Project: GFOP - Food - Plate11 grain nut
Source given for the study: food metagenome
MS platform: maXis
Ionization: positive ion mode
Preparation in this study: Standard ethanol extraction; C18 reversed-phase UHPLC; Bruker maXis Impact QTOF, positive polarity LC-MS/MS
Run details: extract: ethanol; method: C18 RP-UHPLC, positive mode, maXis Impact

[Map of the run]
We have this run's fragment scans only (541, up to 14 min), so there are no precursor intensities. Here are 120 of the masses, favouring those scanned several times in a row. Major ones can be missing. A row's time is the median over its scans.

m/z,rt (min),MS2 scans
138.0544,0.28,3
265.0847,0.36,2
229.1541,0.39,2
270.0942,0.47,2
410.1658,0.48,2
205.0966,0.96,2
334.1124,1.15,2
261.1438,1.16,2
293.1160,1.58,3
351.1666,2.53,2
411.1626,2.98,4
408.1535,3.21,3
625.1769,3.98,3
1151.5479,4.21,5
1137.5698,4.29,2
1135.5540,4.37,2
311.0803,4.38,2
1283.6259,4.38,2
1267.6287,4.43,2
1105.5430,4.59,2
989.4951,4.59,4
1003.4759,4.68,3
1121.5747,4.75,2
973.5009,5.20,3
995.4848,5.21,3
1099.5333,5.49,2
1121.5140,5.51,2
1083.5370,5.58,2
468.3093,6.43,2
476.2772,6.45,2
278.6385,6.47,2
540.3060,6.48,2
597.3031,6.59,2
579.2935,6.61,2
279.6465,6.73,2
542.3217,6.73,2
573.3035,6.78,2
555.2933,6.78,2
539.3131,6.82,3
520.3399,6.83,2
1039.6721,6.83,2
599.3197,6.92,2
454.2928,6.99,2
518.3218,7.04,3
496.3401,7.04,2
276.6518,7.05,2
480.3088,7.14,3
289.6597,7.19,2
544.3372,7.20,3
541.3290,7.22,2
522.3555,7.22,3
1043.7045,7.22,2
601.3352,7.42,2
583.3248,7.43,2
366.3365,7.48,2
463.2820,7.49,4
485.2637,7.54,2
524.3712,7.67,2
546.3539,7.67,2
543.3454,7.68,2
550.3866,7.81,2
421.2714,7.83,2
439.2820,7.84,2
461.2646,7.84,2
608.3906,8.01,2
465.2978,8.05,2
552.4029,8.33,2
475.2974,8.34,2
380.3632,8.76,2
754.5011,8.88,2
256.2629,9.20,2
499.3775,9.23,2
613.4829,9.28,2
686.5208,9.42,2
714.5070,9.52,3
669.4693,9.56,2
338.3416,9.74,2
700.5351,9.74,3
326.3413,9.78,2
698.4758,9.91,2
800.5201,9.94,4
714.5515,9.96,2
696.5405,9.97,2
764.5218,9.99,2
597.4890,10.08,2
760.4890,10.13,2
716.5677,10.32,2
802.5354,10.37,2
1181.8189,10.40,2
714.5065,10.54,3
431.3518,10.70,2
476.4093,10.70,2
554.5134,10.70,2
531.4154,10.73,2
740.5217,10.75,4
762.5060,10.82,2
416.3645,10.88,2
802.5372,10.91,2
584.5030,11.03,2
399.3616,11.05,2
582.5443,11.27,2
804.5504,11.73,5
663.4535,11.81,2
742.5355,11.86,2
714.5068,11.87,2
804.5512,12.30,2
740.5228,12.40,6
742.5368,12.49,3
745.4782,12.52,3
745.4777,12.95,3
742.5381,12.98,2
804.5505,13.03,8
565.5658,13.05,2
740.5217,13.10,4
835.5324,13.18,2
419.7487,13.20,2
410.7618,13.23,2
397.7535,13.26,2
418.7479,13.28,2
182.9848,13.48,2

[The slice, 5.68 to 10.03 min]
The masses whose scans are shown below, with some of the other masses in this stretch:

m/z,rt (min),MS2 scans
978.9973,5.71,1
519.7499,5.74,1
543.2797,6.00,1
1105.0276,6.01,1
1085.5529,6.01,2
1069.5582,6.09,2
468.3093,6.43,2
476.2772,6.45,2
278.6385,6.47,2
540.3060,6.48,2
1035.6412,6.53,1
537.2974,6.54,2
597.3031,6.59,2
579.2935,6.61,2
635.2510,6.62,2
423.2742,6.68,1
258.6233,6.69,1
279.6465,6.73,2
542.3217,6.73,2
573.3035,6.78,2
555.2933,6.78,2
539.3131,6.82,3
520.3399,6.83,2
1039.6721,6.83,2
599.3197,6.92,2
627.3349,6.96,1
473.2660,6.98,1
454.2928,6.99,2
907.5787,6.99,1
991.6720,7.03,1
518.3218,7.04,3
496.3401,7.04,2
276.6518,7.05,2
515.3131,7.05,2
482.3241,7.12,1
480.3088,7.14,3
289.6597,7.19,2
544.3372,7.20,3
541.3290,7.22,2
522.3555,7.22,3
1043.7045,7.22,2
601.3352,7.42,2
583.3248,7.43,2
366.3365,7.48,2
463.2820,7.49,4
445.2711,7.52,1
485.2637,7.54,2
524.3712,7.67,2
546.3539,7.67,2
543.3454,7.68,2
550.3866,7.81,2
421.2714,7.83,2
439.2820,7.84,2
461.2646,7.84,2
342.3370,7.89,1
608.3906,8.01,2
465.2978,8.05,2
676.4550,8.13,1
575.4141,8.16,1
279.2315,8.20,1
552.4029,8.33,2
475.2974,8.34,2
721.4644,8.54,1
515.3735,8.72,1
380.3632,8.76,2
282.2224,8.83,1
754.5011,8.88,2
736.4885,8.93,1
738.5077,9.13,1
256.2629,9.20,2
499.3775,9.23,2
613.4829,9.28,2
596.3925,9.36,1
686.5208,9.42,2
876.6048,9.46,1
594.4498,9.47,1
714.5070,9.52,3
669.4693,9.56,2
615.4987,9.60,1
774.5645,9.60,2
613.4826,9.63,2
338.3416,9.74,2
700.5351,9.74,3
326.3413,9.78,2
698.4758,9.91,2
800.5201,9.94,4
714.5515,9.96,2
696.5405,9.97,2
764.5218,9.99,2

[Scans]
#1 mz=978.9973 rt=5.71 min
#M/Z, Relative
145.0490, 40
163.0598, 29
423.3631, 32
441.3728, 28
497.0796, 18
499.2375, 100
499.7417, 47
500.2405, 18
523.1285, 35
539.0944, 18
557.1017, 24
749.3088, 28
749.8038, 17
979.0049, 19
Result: No confident match or formula.

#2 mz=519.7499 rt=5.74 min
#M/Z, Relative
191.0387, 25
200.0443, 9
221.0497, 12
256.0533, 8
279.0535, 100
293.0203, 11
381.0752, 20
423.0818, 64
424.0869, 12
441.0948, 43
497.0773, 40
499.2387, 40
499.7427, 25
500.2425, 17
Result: Mass differences fit HF to 499.7427.

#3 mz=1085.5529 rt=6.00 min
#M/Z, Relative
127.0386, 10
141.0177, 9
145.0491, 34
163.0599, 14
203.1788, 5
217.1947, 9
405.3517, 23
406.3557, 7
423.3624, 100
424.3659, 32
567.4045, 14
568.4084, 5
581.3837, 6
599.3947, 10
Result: Likely CC1=C(O)C(=O)CC(OC2CC(C)(C)CC3C4=CCC5C6(C)CCC(OC7OC(C(=O)O)C(O)C(O)C7OC7OC(CO)C(O)C(O)C7OC7OC(CO)C(O)C(O)C7O)C(C)(CO)C6CCC5(C)C4(C)CCC23C)O1 or a close isomer (C54H84O22, [M+H]+).

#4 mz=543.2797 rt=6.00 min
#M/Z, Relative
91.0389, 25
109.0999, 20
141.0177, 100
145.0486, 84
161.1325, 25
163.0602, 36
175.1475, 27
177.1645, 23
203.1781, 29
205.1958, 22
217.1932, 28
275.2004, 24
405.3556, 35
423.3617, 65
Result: By mass alone: 161.1325 C12H17+, 91.0389 C3H7O3+.

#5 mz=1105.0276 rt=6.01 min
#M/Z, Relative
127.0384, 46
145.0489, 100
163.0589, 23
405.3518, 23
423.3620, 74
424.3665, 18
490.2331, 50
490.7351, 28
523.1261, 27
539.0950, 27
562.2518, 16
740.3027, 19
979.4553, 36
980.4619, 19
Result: Unknown.

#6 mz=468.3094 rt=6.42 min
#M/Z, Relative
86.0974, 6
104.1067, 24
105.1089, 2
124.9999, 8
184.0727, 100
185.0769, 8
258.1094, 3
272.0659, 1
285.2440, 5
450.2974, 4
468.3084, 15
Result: LPC 14:0, C22H46NO7P, [M+H]+; lysophosphatidylcholine by its class-specific fragments.

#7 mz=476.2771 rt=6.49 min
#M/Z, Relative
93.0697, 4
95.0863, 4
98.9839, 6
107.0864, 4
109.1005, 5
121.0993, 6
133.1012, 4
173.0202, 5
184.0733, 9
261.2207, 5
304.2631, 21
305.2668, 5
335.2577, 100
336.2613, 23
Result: Composition C23H43NO7P+; not identified further.

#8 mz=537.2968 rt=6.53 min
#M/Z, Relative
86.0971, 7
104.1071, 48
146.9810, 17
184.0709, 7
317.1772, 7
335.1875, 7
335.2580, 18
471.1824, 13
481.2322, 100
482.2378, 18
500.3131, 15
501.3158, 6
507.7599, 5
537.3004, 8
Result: Mass differences fit C4H8 to 481.2322. By mass alone: 104.1071 C5H14NO+.

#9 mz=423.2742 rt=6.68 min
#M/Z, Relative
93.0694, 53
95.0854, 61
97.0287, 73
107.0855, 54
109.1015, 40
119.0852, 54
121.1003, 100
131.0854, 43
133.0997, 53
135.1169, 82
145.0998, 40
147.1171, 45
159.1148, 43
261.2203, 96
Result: Composition C24H39O6+; not identified further.

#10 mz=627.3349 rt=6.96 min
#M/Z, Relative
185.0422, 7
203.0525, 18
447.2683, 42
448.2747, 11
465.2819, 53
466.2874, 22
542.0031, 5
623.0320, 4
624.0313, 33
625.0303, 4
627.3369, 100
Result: Ion C30H52NaO12+, likely [M+Na]+ of C30H52O12; structure open.
Structure candidates for C30H52O12 [M+Na]+, most likely first:
  CCCCCC=CCC=CCCCCCCCC(=O)OCC1(OC2OC(CO)C(O)C(O)C2O)OC(CO)C(O)C1O (0.18)
  CCCCCC=CCC=CCCCCCCCC(=O)OC1C(O)C(CO)OC1(CO)OC1OC(CO)C(O)C(O)C1O (0.09)
  CCCCCC=CCC=CCCCCCCCC(=O)OCC1OC(OC2(CO)OC(CO)C(O)C2O)C(O)C(O)C1O (0.09)
  CCCCCC=CCC=CCCCCCCCC(=O)C1(O)C(O)C(CO)OC(OC2(CO)OC(CO)C(O)C2O)C1O (0.04)
  something else (0.60)

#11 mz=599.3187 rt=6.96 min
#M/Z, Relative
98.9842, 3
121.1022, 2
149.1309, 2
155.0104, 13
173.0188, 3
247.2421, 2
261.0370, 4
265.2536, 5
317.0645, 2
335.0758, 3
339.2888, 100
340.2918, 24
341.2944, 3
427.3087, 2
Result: Ion C27H52O12P+, likely [M+H]+ of C27H51O12P; structure open.

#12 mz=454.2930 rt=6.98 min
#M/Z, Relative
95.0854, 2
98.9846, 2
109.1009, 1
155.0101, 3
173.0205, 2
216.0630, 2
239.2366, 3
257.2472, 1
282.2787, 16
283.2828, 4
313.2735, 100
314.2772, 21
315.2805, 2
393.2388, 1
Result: Lipid: LPE 16:0 (C21H44NO7P, [M+H]+).

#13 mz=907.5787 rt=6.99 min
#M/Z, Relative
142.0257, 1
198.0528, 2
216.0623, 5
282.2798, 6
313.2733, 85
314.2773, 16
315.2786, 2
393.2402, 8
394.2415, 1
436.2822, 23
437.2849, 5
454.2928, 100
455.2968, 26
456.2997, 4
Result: Comes out with scan 12, and together they fit one molecule, C21H44NO7P, as [M+H]+ there and [2M+H]+ here. The ion is then C42H89N2O14P2+.

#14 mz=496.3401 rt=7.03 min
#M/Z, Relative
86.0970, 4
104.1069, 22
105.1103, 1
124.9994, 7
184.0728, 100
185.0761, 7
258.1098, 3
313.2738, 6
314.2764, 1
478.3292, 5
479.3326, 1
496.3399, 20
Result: Lipid: LPC 16:0 (C24H50NO7P, [M+H]+). Branching and the place of the chain on the backbone are not determined.

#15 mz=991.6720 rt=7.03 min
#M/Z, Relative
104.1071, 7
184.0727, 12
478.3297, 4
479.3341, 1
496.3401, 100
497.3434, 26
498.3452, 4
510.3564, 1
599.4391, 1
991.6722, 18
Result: Elutes with scan 14, and together they fit one molecule, C24H50NO7P, as [M+H]+ there and [2M+H]+ here. The ion is then C48H101N2O14P2+.

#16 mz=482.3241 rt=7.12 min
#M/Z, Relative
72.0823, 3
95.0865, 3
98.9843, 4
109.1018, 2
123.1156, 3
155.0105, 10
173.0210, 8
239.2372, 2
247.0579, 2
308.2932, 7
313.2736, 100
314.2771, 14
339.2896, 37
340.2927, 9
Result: Composition C23H49NO7P+; not identified further.

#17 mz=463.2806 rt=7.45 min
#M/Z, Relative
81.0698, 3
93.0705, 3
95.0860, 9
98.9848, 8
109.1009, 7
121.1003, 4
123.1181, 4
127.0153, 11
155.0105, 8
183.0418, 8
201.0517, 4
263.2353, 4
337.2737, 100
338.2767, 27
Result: [M+H]+ of C23H43O7P; a weak lead is CCCCCC=CCC=CCCCCCCCC(=O)OCC(O)COP(=O)(O)OCC or something close to it. Likely class: Glycerophospholipids.
Structure candidates for C23H43O7P [M+H]+, most likely first:
  CCCCCC=CCC=CCCCCCCCC(=O)OCC(O)COP(=O)(O)OCC (0.41)
  CCCCCC=CCC=CCCCCCCCC(=O)OC(CO)COP(=O)(O)OCC (in silico) (0.05)
  something else (0.54)

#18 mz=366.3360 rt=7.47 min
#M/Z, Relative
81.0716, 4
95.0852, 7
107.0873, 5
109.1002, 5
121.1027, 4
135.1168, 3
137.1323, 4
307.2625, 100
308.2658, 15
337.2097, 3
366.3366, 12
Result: Ion C23H44NO2+, likely [M]+ of C23H44NO2; structure open.

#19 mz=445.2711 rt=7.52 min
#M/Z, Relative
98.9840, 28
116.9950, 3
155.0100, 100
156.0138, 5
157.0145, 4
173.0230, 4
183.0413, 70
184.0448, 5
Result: Comes out with scan 17, and the two masses fit one molecule, C23H43O7P, as [M+H]+ there and [M+H-H2O]+ here. So this ion is probably C23H42O6P+.

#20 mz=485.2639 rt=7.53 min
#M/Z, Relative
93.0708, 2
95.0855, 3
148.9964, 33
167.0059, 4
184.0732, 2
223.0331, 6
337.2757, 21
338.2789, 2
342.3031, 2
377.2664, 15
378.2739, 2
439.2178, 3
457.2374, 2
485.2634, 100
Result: Elutes with scan 17, and together they fit one molecule, C23H43O7P, as [M+H]+ there and [M+Na]+ here. [M+Na]+ of C23H43O7P; a weak lead is CCCCCC=CCC=CCCCCCCCC(=O)OCC(O)COP(=O)(O)OCC or something close to it. Likely class: Glycerophospholipids.

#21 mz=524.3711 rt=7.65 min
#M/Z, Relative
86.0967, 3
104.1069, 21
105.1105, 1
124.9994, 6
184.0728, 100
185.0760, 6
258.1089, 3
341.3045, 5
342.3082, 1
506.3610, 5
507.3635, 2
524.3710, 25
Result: Lipid: LPC 18:0 (C26H54NO7P, [M+H]+).

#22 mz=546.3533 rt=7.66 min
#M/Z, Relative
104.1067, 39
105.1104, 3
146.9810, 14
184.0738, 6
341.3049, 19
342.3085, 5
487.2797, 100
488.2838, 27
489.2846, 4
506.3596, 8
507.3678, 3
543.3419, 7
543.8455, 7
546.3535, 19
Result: Comes out with scan 21, and together they fit one molecule, C26H54NO7P, as [M+H]+ there and [M+Na]+ here. Tentative: LPC 18:0 (C26H54NO7P, [M+Na]+). Branching and the place of the chain on the backbone are not determined.

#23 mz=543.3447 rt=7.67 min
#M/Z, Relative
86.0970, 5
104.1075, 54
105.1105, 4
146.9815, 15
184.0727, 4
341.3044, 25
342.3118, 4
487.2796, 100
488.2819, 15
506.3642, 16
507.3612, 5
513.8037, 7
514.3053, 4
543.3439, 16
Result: Mass differences fit C4H8 to 487.2796. By mass alone: 104.1075 C5H14NO+, 86.0970 C5H12N+.

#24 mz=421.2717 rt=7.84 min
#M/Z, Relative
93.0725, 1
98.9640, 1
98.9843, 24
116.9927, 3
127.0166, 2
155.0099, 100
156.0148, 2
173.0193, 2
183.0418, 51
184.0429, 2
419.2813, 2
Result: Composition C21H42O6P+; not identified further. This ion alone may not settle the call.

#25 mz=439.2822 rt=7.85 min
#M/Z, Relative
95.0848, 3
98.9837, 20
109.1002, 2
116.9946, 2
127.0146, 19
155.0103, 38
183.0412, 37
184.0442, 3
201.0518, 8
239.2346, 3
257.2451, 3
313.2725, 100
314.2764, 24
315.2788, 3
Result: [M+H]+ of C21H43O7P; a weak lead is CCCCCCCCCCCCCCCC(=O)OCC(O)COP(=O)(O)OCC or something close to it.

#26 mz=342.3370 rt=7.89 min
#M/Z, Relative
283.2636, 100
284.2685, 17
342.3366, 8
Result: Likely hexadecanoylcholine, CCCCCCCCCCCCCCCC(=O)OCC[N+](C)(C)C or a close isomer (C21H44NO2, [M]+).

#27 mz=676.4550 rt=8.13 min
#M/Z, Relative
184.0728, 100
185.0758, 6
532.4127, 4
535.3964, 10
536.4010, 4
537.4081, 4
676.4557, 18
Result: Likely the lipid PS O-29:2 (C35H66NO9P, [M+H]+).

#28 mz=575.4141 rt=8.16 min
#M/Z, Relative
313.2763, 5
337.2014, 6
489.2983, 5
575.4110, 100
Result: Ion formula probably C29H60NaO9+. This ion alone may not settle the call.

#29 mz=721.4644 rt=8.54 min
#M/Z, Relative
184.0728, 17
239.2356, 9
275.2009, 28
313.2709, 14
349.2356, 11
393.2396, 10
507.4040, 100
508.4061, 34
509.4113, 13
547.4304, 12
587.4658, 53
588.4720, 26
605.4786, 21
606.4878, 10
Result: Not annotated.

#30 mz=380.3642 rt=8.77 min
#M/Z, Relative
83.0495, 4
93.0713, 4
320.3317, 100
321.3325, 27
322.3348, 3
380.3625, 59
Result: Formula candidates: C23H46N3O+ 0.24.

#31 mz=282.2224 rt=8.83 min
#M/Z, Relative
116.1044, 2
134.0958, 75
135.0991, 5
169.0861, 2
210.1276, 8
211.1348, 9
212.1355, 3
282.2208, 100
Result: Tentatively N-phenyl-4-(2,4,4-trimethylpentan-2-yl)aniline, CC(C)(C)CC(C)(C)c1ccc(Nc2ccccc2)cc1 (C20H27N, [M+H]+).
Structure candidates for C20H27N [M+H]+, most likely first:
  N-phenyl-4-(2,4,4-trimethylpentan-2-yl)aniline, CC(C)(C)CC(C)(C)c1ccc(Nc2ccccc2)cc1 (0.58)
  DBDPA, CC(C)(C)c1ccc(Nc2ccc(C(C)(C)C)cc2)cc1 (0.10)
  4-(2-methylheptan-2-yl)-N-phenylaniline, CCCCCC(C)(C)c1ccc(Nc2ccccc2)cc1 (0.06)
  something else (0.26)

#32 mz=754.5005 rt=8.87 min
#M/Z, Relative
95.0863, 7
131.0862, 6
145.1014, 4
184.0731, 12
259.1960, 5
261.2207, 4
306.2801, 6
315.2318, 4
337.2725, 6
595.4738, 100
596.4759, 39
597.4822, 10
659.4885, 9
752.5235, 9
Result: Composition C41H73NO9P+; not identified further.

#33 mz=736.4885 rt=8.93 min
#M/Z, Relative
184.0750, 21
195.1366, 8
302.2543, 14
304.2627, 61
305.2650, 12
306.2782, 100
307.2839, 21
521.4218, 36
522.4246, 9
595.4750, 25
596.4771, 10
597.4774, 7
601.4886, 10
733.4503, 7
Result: Ion formula probably C41H71NO8P+. Likely class: Glycerophospholipids. A better scan would help confirm this.

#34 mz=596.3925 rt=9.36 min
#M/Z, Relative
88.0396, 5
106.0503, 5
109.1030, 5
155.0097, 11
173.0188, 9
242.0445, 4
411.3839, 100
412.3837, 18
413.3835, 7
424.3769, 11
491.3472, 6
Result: Likely the lipid LPS 23:0 (C29H58NO9P, [M+H]+).

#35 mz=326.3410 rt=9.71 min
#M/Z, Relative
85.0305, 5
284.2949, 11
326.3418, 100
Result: Ion C21H44NO+, likely [M+H]+ of C21H43NO; structure open. A better scan would help confirm this.

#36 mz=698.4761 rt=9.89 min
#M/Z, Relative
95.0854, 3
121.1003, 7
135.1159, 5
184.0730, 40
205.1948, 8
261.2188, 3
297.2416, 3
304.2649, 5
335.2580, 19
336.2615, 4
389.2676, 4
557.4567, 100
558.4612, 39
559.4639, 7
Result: Composition C38H69NO8P+; not identified further.

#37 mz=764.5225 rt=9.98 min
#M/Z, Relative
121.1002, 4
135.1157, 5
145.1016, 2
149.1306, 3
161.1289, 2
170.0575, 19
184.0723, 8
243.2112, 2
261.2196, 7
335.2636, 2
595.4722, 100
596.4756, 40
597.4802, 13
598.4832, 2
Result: Ion C43H75NO8P+, likely [M+H]+ of C43H74NO8P; structure open.

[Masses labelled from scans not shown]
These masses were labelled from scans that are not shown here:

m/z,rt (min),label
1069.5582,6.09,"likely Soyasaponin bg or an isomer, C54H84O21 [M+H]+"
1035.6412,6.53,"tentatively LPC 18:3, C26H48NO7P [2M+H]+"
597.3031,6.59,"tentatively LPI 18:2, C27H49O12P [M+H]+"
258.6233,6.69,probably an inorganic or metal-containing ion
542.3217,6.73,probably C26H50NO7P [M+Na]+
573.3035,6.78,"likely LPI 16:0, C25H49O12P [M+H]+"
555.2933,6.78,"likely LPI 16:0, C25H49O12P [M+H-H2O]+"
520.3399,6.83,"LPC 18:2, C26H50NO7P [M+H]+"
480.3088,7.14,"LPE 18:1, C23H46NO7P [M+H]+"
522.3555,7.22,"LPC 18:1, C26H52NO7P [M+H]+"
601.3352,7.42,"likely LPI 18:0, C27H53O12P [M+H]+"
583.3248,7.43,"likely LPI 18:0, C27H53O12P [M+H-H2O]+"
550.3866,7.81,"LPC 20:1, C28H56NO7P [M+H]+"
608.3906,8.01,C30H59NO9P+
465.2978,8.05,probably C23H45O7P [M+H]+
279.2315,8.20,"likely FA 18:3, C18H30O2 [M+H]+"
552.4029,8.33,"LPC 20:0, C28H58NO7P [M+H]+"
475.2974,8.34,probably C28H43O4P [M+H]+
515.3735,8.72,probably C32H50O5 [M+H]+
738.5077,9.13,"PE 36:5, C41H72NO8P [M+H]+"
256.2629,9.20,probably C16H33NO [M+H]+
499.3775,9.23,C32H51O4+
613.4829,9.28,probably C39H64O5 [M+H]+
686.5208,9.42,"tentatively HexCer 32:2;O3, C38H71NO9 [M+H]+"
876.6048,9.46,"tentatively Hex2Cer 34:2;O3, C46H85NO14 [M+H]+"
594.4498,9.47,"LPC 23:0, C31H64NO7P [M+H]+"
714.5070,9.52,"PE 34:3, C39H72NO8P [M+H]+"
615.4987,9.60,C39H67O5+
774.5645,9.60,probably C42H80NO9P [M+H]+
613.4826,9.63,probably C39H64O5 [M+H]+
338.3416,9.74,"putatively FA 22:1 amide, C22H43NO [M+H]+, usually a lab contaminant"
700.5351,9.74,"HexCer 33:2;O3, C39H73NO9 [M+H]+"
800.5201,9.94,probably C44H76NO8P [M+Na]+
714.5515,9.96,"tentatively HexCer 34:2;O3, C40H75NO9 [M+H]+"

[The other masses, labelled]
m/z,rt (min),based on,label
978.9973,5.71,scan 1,unassigned
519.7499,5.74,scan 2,unassigned
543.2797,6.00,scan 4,unassigned
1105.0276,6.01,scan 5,unassigned
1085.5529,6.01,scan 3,"likely CC1=C(O)C(=O)CC(OC2CC(C)(C)CC3C4=CCC5C6(C)CCC(OC7OC(C(=O)O)C(O)C(O)C7OC7OC(CO)C(O)C(O)C7OC7OC(CO)C(O)C(O)C7O)C(C)(CO)C6CCC5(C)C4(C)CCC23C)O1 or an isomer, C54H84O22 [M+H]+"
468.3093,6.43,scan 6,"LPC 14:0, C22H46NO7P [M+H]+"
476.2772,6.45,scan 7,C23H43NO7P+
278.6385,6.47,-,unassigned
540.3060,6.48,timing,probably [M+Na]+ of the molecule that gives 1035.6412 (tentatively LPC 18:3)
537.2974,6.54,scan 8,unassigned
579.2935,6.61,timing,probably [M+H-H2O]+ of the molecule that gives 597.3031 (tentatively LPI 18:2)
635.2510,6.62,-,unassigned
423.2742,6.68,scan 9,C24H39O6+
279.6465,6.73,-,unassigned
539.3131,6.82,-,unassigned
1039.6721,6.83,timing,probably [2M+H]+ of the molecule that gives 520.3399 (LPC 18:2)
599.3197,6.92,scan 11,probably C27H51O12P [M+H]+
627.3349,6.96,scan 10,probably C30H52O12 [M+Na]+
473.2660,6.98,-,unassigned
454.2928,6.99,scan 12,"LPE 16:0, C21H44NO7P [M+H]+"
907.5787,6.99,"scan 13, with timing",probably [2M+H]+ of the molecule that gives 454.2928 (LPE 16:0)
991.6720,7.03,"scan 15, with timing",probably [2M+H]+ of the molecule that gives 496.3401 (LPC 16:0)
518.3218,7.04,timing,probably [M+Na]+ of the molecule that gives 496.3401 (LPC 16:0)
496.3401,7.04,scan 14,"LPC 16:0, C24H50NO7P [M+H]+"
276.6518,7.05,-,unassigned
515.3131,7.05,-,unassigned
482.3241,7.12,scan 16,C23H49NO7P+
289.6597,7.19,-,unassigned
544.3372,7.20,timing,probably [M+Na]+ of the molecule that gives 522.3555 (LPC 18:1)
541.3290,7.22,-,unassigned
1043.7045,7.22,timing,probably [2M+H]+ of the molecule that gives 522.3555 (LPC 18:1)
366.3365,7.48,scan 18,probably C23H44NO2 [M]+
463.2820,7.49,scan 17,"tentatively CCCCCC=CCC=CCCCCCCCC(=O)OCC(O)COP(=O)(O)OCC or an isomer, C23H43O7P [M+H]+"
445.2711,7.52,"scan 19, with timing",probably [M+H-H2O]+ of the molecule that gives 463.2820 (tentatively CCCCCC=CCC=CCCCCCCCC(=O)OCC(O)COP(=O)(O)OCC or an isomer)
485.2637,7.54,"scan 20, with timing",probably [M+Na]+ of the molecule that gives 463.2820 (tentatively CCCCCC=CCC=CCCCCCCCC(=O)OCC(O)COP(=O)(O)OCC or an isomer)
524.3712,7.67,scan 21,"LPC 18:0, C26H54NO7P [M+H]+"
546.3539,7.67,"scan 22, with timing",probably [M+Na]+ of the molecule that gives 524.3712 (LPC 18:0)
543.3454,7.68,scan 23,unassigned
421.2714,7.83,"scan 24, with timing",probably [M+H-H2O]+ of the molecule that gives 439.2820 (tentatively CCCCCCCCCCCCCCCC(=O)OCC(O)COP(=O)(O)OCC or an isomer)
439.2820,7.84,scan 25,"tentatively CCCCCCCCCCCCCCCC(=O)OCC(O)COP(=O)(O)OCC or an isomer, C21H43O7P [M+H]+"
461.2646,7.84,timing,probably [M+Na]+ of the molecule that gives 439.2820 (tentatively CCCCCCCCCCCCCCCC(=O)OCC(O)COP(=O)(O)OCC or an isomer)
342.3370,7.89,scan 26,"likely hexadecanoylcholine or an isomer, C21H44NO2 [M]+"
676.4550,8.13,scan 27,"likely PS O-29:2, C35H66NO9P [M+H]+"
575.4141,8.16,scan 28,tentatively C29H60NaO9+
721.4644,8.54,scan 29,unassigned
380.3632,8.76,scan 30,unassigned
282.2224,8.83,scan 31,"tentatively N-phenyl-4-(2,4,4-trimethylpentan-2-yl)aniline, C20H27N [M+H]+, usually a lab contaminant"
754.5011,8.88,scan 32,probably C41H73NO9P+
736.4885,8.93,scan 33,tentatively C41H71NO8P+
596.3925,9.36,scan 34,"likely LPS 23:0, C29H58NO9P [M+H]+"
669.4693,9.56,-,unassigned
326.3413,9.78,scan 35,probably C21H43NO [M+H]+
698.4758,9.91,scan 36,C38H69NO8P+
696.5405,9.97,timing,probably [M+H-H2O]+ of the molecule that gives 714.5515 (tentatively HexCer 34:2;O3)
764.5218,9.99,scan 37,probably C43H74NO8P [M+H]+

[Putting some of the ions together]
- At 6.53 min, 2 masses probably come from one molecule, tentatively LPC 18:3 (C26H48NO7P): 1035.6412 [2M+H]+ and 540.3060 [M+Na]+.
- At 6.59 min, 2 masses probably come from one molecule, tentatively LPI 18:2 (C27H49O12P): 597.3031 [M+H]+ and 579.2935 [M+H-H2O]+.
- At 6.83 min, 2 masses probably come from one molecule, LPC 18:2 (C26H50NO7P): 520.3399 [M+H]+ and 1039.6721 [2M+H]+.
- At 6.99 min, 2 masses probably come from one molecule, LPE 16:0 (C21H44NO7P): 454.2928 [M+H]+ and 907.5787 [2M+H]+.
- At 7.04 min, 3 masses probably come from one molecule, LPC 16:0 (C24H50NO7P): 496.3401 [M+H]+, 518.3218 [M+Na]+ and 991.6720 [2M+H]+.
- At 7.22 min, 3 masses probably come from one molecule, LPC 18:1 (C26H52NO7P): 522.3555 [M+H]+, 544.3372 [M+Na]+ and 1043.7045 [2M+H]+.
- At 7.49 min, 3 masses probably come from one molecule, tentatively CCCCCC=CCC=CCCCCCCCC(=O)OCC(O)COP(=O)(O)OCC or an isomer (C23H43O7P): 463.2820 [M+H]+, 485.2637 [M+Na]+ and 445.2711 [M+H-H2O]+.
- At 7.67 min, 2 masses probably come from one molecule, LPC 18:0 (C26H54NO7P): 524.3712 [M+H]+ and 546.3539 [M+Na]+.
- At 7.84 min, 3 masses probably come from one molecule, tentatively CCCCCCCCCCCCCCCC(=O)OCC(O)COP(=O)(O)OCC or an isomer (C21H43O7P): 439.2820 [M+H]+, 461.2646 [M+Na]+ and 421.2714 [M+H-H2O]+.
- At 9.96 min, 2 masses probably come from one molecule, tentatively HexCer 34:2;O3 (C40H75NO9): 714.5515 [M+H]+ and 696.5405 [M+H-H2O]+.